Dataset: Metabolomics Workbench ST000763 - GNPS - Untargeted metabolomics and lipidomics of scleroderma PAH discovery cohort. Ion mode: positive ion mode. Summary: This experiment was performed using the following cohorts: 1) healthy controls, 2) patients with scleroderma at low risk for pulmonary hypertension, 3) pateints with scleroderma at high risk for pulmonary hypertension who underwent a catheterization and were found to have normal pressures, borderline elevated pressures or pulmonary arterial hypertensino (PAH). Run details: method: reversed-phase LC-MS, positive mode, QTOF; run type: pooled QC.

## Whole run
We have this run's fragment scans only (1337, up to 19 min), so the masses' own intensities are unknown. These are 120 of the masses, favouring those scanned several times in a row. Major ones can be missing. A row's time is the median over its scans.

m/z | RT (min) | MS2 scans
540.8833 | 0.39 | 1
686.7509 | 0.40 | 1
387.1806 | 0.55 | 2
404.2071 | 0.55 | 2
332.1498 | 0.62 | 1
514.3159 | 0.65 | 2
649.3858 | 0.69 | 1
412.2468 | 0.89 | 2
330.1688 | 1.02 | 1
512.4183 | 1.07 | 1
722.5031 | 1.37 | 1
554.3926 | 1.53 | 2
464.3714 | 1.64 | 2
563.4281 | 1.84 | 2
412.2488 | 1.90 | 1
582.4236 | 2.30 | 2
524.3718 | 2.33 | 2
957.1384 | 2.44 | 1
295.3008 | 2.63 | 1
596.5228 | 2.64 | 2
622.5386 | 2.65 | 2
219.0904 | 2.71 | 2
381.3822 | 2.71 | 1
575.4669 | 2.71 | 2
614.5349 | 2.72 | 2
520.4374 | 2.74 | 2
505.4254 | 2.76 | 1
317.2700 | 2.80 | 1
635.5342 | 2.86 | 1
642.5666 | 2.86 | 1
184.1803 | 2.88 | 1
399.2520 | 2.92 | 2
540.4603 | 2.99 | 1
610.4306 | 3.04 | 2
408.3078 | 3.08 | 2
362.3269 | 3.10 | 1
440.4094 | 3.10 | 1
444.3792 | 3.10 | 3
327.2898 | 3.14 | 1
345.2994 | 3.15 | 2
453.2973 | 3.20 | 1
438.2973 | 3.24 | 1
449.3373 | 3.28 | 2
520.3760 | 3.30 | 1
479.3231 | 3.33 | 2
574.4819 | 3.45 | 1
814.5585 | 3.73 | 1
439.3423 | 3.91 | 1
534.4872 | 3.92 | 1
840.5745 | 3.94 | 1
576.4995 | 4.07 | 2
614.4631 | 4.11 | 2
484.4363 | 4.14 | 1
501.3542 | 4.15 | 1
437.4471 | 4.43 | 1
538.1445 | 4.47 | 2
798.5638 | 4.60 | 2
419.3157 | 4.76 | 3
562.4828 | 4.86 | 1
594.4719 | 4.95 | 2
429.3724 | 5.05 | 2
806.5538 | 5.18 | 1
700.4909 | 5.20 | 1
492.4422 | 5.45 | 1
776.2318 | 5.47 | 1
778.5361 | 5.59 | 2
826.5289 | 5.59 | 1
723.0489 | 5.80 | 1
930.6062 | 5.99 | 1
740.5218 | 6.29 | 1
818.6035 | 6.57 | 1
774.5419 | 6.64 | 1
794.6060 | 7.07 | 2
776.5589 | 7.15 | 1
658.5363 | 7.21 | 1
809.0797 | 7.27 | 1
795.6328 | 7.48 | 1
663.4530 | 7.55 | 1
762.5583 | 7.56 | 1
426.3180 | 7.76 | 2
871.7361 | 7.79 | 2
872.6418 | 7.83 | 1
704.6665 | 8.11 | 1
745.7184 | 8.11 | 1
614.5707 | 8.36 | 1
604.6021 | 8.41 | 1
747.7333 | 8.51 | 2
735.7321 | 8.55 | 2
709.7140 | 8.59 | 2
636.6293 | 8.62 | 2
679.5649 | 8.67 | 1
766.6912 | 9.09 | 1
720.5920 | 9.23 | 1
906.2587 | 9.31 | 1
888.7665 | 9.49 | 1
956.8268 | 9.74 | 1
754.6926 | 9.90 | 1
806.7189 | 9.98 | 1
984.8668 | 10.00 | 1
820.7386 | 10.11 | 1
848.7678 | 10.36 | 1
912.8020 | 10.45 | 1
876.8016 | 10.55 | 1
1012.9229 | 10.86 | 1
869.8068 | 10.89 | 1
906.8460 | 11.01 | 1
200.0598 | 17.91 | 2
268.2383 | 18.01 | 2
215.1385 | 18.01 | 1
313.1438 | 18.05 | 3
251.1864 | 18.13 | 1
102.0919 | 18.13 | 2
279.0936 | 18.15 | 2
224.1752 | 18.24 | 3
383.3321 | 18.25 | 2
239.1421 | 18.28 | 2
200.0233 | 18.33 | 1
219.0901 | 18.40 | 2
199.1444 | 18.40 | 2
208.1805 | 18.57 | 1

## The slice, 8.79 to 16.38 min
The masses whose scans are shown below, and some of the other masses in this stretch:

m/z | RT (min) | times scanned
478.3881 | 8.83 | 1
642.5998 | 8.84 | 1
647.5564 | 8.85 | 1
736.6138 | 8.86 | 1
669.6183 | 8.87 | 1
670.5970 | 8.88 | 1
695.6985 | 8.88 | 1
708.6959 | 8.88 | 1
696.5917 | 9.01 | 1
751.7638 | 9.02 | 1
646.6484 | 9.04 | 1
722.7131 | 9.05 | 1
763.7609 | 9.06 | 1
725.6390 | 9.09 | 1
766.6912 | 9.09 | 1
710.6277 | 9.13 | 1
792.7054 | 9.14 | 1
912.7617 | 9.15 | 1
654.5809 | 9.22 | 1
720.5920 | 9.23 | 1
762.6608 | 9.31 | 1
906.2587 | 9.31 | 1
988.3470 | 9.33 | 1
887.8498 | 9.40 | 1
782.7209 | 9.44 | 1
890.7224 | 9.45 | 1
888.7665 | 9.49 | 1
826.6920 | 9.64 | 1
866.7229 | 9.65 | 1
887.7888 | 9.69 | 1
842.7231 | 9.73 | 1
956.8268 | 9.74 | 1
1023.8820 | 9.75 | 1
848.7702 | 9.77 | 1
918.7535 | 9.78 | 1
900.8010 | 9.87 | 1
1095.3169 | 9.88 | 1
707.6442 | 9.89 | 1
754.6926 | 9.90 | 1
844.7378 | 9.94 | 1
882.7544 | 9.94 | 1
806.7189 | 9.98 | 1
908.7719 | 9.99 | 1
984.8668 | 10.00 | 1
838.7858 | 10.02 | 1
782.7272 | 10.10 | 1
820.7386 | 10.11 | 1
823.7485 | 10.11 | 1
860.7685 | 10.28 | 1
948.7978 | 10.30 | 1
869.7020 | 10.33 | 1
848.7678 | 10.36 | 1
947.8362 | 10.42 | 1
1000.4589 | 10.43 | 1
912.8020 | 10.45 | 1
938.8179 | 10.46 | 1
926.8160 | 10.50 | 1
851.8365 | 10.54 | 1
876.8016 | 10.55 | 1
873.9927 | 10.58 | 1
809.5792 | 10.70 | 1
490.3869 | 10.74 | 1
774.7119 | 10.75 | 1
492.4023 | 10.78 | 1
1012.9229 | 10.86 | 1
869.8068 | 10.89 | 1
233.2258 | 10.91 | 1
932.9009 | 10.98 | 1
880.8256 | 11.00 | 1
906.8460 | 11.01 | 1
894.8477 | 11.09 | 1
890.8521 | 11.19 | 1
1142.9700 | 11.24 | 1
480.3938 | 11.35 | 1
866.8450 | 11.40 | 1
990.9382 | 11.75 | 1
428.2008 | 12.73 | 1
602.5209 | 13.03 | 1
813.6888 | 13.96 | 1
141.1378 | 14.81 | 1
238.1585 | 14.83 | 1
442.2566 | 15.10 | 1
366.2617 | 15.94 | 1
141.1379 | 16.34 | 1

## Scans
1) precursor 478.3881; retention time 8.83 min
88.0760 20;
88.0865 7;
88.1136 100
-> Ion formula probably C29H52NO4+. This scan alone may not settle the call. Some main peaks are unassigned, so the spectrum may be mixed.

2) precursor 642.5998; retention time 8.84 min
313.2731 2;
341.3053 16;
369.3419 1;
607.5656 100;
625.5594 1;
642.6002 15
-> Ion formula probably C39H80NO5+.
Peak formulas, by exact mass: 341.3053 = C21H41O3+ | 607.5656 = C39H75O4+ (H2O + NH3 lost) | 642.6002 = C39H80NO5+ precursor

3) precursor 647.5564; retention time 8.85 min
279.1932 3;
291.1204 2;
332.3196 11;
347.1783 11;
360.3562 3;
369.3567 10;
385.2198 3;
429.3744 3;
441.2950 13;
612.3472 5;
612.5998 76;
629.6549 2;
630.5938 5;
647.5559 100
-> Ion formula probably C39H76NaO5+.

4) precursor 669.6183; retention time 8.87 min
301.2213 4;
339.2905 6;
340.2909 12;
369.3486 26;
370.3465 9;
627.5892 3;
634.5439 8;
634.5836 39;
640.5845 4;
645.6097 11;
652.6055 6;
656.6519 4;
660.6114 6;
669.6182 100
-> Ion formula probably C43H82NaO3+. Another ion of the same compound would help confirm this.

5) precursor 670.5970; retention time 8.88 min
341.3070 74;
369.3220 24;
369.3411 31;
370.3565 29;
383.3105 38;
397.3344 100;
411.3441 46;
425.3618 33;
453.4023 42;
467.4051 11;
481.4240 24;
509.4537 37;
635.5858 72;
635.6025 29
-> Ion formula probably C40H80NO6+. Estimated probability 0.87.
Peak formulas, by exact mass: 411.3441 = C25H47O4+ | 425.3618 = C26H49O4+ | 481.4240 = C30H57O4+ (C10H23NO2 lost) | 509.4537 = C32H61O4+ (C8H19NO2 lost)

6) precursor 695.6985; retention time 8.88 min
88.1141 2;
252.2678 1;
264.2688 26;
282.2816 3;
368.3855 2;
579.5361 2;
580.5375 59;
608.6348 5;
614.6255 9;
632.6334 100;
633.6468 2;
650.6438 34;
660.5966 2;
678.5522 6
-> Ion formula probably C44H91N2O3+. Estimated probability 0.69.
Peak formulas, by exact mass: 264.2688 = C18H34N+ | 608.6348 = C40H82NO2+ (C4H9NO lost) | 614.6255 = C42H80NO+ | 632.6334 = C42H82NO2+ | 650.6438 = C42H84NO3+ (C2H7N lost)

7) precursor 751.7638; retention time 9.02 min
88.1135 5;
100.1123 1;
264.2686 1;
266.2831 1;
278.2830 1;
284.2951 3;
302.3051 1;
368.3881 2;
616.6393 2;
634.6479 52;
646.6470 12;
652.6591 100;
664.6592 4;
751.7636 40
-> Candidate ion formulas, none certain: C48H99N2O3+ 0.33.

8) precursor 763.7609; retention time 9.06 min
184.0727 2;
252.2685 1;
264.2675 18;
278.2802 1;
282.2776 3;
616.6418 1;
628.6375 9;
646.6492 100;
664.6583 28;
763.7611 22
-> Likely formula C49H95NO3 ([M+NH4]+, ion C49H99N2O3+). Estimated probability 0.75.
Peak formulas, by exact mass: 264.2675 = C18H34N+ | 646.6492 = C43H84NO2+ (C6H15NO lost) | 664.6583 = C43H86NO3+ (C6H13N lost) | 763.7611 = C49H99N2O3+ precursor

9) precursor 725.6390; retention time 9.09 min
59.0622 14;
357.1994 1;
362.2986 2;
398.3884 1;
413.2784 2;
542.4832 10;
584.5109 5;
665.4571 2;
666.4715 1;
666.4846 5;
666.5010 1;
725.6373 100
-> Composition C43H85N2O6+; not identified further. Another ion of the same compound would help confirm this.

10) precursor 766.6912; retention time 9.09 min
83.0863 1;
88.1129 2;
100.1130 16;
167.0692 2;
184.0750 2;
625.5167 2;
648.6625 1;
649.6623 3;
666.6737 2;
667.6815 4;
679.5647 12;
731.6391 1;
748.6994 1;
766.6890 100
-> Low-mass fragments fit 100.1130 C6H14N+, 88.1129 C5H14N+, 83.0863 C6H11+.

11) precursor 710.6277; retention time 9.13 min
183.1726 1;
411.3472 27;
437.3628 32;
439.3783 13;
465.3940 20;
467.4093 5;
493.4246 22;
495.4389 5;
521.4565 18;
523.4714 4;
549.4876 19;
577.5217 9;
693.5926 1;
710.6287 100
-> Composition C43H84NO6+; not identified further. Estimated probability 1.00.
Peak formulas, by exact mass: 411.3472 = C25H47O4+ | 437.3628 = C27H49O4+ | 439.3783 = C27H51O4+ | 465.3940 = C29H53O4+ | 467.4093 = C29H55O4+ | 493.4246 = C31H57O4+ | 495.4389 = C31H59O4+ | 521.4565 = C33H61O4+ (C10H23NO2 lost) | 523.4714 = C33H63O4+ (C10H21NO2 lost) | 549.4876 = C35H65O4+ (C8H19NO2 lost) | 710.6287 = C43H84NO6+ precursor

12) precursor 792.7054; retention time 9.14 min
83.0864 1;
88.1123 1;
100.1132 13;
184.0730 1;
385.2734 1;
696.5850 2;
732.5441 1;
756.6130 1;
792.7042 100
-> Ion formula probably C49H94NO6+. This scan alone may not settle the call.

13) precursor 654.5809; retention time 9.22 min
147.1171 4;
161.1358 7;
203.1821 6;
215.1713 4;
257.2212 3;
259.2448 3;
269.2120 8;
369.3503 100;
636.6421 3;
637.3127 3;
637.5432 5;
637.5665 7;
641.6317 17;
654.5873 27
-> Candidate ion formulas, none certain: C43H76NO3+ 0.55. If C43H76NO3+: peaks explained: 369.3503 C27H45+, 269.2120 C16H29O3+.

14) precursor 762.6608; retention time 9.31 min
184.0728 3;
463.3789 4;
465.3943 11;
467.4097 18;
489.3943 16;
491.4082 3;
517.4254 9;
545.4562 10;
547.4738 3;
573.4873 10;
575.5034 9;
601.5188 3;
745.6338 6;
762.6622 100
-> Composition C47H88NO6+; not identified further. Estimated probability 1.00. Class: Glycerolipids.
Peak formulas, by exact mass: 463.3789 = C29H51O4+ | 465.3943 = C29H53O4+ | 467.4097 = C29H55O4+ | 489.3943 = C31H53O4+ | 491.4082 = C31H55O4+ | 517.4254 = C33H57O4+ | 545.4562 = C35H61O4+ | 547.4738 = C35H63O4+ | 573.4873 = C37H65O4+ (C10H23NO2 lost) | 575.5034 = C37H67O4+ (C10H21NO2 lost) | 601.5188 = C39H69O4+ (C8H19NO2 lost) | 745.6338 = C47H85O6+ (NH3 lost) | 762.6622 = C47H88NO6+ precursor

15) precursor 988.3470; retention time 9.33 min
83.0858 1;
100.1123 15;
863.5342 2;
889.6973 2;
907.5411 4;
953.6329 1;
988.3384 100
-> Low-mass fragments fit 100.1123 C6H14N+, 83.0858 C6H11+.

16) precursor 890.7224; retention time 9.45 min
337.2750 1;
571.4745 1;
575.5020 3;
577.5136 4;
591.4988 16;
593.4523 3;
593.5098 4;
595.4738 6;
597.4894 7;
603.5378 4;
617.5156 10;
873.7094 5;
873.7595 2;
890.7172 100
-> Composition C57H96NO6+; not identified further. Estimated probability 0.99. Class: Glycerolipids.
Peak formulas, by exact mass: 337.2750 = C21H37O3+ | 575.5020 = C37H67O4+ | 591.4988 = C37H67O5+ | 595.4738 = C39H63O4+ | 597.4894 = C39H65O4+ | 617.5156 = C39H69O5+ | 890.7172 = C57H96NO6+ precursor

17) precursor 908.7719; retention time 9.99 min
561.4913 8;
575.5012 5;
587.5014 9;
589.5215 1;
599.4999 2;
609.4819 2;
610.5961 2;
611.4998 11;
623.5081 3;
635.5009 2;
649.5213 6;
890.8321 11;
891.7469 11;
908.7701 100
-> Composition C58H102NO6+; not identified further. Estimated probability 0.96.
Peak formulas, by exact mass: 575.5012 = C37H67O4+ | 587.5014 = C38H67O4+ | 599.4999 = C39H67O4+ | 610.5961 = C42H76NO+ | 611.4998 = C40H67O4+ | 623.5081 = C37H69NO6+• | 635.5009 = C42H67O4+ | 649.5213 = C43H69O4+ | 891.7469 = C58H99O6+ (NH3 lost) | 908.7701 = C58H102NO6+ precursor

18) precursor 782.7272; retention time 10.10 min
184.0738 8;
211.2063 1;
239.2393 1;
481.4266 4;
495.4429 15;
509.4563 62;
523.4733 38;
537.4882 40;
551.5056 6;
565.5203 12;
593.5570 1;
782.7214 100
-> Ion formula probably C48H96NO6+.
Peak formulas, by exact mass: 481.4266 = C30H57O4+ | 495.4429 = C31H59O4+ | 509.4563 = C32H61O4+ | 523.4733 = C33H63O4+ | 537.4882 = C34H65O4+ | 551.5056 = C35H67O4+ | 565.5203 = C36H69O4+ | 782.7214 = C48H96NO6+ precursor

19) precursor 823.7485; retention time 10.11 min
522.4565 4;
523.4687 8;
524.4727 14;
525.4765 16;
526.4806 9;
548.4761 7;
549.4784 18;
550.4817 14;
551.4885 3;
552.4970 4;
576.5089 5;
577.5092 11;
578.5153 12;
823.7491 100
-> Ion formula probably C50H99N2O6+. Estimated probability 0.58.
Peak formulas, by exact mass: 523.4687 = C33H63O4+ | 526.4806 = C32H64NO4+ | 549.4784 = C34H63NO4+• | 550.4817 = C34H64NO4+ | 552.4970 = C34H66NO4+ | 577.5092 = C36H67NO4+• | 578.5153 = C36H68NO4+ | 823.7491 = C50H99N2O6+ precursor

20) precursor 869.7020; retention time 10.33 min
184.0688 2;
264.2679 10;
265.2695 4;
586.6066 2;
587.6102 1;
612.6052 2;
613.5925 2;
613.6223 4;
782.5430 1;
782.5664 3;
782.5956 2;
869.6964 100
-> Ion formula probably C53H98KO6+. Another ion of the same compound would help confirm this.

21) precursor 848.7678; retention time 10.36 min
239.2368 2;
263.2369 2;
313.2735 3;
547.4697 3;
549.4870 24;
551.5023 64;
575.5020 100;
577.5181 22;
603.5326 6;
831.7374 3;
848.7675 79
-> [M+NH4]+ of TG 50:2, C53H98O6 (rule-based lipid annotation). Only the total of carbons and double bonds is known.
Peak formulas, by exact mass: 549.4870 = C35H65O4+ | 551.5023 = C35H67O4+ | 575.5020 = C37H67O4+ | 577.5181 = C37H69O4+ | 603.5326 = C39H71O4+ | 848.7675 = C53H102NO6+ precursor

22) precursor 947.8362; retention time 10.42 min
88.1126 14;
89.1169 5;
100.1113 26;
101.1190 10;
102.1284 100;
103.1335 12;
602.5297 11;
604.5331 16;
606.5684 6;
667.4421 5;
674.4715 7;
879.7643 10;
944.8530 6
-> Low-mass fragments fit 102.1284 C6H16N+, 100.1113 C6H14N+, 88.1126 C5H14N+.

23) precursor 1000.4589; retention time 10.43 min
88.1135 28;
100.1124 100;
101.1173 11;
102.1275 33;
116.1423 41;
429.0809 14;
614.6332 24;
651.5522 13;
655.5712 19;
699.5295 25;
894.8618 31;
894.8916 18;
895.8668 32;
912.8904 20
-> Low-mass fragments fit 116.1423 C7H18N+, 102.1275 C6H16N+, 100.1124 C6H14N+.

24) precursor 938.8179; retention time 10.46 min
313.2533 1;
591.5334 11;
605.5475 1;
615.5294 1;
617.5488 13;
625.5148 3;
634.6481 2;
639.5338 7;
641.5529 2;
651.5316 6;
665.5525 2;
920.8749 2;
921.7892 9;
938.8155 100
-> Level 3: TG 57:6 | C60H104O6 | [M+NH4]+.
Peak formulas, by exact mass: 313.2533 = C22H33O+ | 591.5334 = C38H71O4+ | 605.5475 = C39H73O4+ | 617.5488 = C40H73O4+ | 634.6481 = C42H84NO2+ | 639.5338 = C42H71O4+ | 641.5529 = C42H73O4+ | 651.5316 = C43H71O4+ | 665.5525 = C44H73O4+ | 921.7892 = C60H105O6+ (NH3 lost) | 938.8155 = C60H108NO6+ precursor

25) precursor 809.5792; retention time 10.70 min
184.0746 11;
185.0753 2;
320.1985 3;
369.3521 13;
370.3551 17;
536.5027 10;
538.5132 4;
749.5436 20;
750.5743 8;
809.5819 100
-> Ion formula probably C45H82N2O8P+. Estimated probability 0.61.
Peak formulas, by exact mass: 320.1985 = C15H31NO4P+ | 369.3521 = C27H45+ | 536.5027 = C34H66NO3+ | 749.5436 = C44H78O7P+ (CH4N2O lost) | 809.5819 = C45H82N2O8P+ precursor

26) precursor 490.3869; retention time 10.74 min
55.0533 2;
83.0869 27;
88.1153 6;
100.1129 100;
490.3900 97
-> Composition C30H52NO4+; not identified further. Estimated probability 0.99. Class: Steroids and steroid derivatives.
Peak formulas, by exact mass: 100.1129 = C6H14N+ | 490.3900 = C30H52NO4+ precursor

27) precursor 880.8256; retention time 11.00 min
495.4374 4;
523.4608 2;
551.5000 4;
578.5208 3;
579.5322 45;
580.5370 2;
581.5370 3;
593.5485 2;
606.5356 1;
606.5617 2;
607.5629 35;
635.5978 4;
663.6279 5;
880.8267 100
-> Likely formula C55H106O6 ([M+NH4]+, ion C55H110NO6+). Estimated probability 0.97. Class: Glycerolipids.
Peak formulas, by exact mass: 551.5000 = C35H67O4+ | 579.5322 = C37H71O4+ | 593.5485 = C38H73O4+ | 607.5629 = C39H75O4+ | 635.5978 = C41H79O4+ | 663.6279 = C43H83O4+ | 880.8267 = C55H110NO6+ precursor

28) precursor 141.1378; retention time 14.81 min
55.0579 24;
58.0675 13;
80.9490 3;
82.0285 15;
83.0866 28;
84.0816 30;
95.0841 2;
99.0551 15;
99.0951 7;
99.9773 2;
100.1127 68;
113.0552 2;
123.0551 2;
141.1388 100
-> Ion formula probably C8H17N2+. This scan alone may not settle the call. Estimated probability 0.67.
Peak formulas, by exact mass: 84.0816 = C5H10N+ (C3H7N lost) | 100.1127 = C6H14N+ (C2H3N lost) | 141.1388 = C8H17N2+ precursor

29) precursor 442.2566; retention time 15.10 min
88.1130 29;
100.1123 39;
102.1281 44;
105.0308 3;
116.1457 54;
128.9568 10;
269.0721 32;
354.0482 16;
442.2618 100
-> Low-mass fragments fit 102.1281 C6H16N+, 100.1123 C6H14N+, 88.1130 C5H14N+.

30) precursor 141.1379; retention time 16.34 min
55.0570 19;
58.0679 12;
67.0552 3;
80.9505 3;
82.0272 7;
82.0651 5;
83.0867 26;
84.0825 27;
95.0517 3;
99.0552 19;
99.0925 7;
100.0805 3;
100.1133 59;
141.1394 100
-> Ion formula probably C8H17N2+.

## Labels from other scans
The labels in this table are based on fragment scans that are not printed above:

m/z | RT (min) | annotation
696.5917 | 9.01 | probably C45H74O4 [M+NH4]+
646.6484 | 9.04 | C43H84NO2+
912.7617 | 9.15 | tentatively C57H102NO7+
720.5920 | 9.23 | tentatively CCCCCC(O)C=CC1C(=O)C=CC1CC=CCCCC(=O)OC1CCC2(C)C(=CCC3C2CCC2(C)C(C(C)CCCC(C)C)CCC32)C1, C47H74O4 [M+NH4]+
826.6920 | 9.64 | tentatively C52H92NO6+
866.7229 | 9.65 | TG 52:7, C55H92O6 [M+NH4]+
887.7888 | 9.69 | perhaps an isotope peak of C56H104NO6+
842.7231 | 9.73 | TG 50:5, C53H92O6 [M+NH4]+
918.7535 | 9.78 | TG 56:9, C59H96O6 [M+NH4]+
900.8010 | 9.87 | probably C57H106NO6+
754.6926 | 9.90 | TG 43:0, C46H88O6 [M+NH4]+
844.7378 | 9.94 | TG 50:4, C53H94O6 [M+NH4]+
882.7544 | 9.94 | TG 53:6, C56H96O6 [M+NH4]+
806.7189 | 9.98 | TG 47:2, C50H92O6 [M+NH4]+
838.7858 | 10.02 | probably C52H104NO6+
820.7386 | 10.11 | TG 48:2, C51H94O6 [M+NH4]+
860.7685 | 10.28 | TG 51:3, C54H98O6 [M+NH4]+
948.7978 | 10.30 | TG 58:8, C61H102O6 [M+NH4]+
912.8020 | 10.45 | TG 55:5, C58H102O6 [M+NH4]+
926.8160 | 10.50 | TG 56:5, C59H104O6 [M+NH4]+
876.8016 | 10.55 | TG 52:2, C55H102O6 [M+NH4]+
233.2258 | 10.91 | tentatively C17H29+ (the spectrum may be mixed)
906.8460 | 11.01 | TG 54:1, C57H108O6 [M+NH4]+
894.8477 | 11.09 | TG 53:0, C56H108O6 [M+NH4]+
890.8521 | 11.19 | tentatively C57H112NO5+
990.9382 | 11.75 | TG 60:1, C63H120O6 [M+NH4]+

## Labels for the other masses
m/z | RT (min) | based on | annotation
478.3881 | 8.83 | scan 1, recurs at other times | tentatively C29H52NO4+ (the spectrum may be mixed) (perhaps background, or a peak's tail)
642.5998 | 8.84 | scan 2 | tentatively C39H80NO5+
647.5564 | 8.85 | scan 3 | tentatively C39H76NaO5+
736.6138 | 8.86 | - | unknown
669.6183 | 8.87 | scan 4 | tentatively C43H82NaO3+
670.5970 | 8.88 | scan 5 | tentatively C40H80NO6+
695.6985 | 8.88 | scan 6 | tentatively C44H91N2O3+
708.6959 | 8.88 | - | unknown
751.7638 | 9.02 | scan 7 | unknown
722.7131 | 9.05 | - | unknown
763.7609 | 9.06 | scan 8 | probably C49H95NO3 [M+NH4]+
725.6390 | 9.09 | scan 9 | probably C43H85N2O6+
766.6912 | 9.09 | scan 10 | unknown
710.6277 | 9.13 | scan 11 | C43H84NO6+
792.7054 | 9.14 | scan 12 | tentatively C49H94NO6+
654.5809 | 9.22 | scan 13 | unknown
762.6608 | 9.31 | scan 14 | C47H88NO6+
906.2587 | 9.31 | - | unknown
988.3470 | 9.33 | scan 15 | unknown
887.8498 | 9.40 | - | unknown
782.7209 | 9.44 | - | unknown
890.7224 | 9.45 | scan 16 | C57H96NO6+
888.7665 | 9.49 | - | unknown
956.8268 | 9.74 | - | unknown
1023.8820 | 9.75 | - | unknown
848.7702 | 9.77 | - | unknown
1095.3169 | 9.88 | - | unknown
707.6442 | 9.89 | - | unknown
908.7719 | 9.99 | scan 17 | C58H102NO6+
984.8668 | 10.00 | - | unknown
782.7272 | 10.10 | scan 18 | tentatively C48H96NO6+
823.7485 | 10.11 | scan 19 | tentatively C50H99N2O6+
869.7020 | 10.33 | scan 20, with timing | probably [M+K]+ of the molecule that gives 848.7678 (TG 50:2)
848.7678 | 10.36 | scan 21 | TG 50:2, C53H98O6 [M+NH4]+
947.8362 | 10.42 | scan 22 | unknown
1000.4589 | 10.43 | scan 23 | unknown
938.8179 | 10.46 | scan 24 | TG 57:6, C60H104O6 [M+NH4]+
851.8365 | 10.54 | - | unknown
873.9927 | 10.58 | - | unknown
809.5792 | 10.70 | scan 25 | tentatively C45H82N2O8P+
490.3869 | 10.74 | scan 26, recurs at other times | C30H52NO4+ (perhaps background, or a peak's tail)
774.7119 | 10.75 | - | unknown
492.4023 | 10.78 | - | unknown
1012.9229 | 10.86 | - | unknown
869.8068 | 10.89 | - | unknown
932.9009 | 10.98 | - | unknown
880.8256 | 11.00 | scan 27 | probably C55H106O6 [M+NH4]+
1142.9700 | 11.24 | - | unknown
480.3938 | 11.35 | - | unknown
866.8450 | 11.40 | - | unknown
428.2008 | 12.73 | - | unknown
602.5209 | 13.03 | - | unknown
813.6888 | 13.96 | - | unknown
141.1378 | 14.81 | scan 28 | tentatively C8H17N2+
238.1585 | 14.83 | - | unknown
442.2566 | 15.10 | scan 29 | unknown
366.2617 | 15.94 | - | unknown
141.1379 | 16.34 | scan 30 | tentatively C8H17N2+

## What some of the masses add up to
- At 10.36 min, 2 masses probably come from one molecule, TG 50:2 (C53H98O6): 848.7678 [M+NH4]+ and 869.7020 [M+K]+.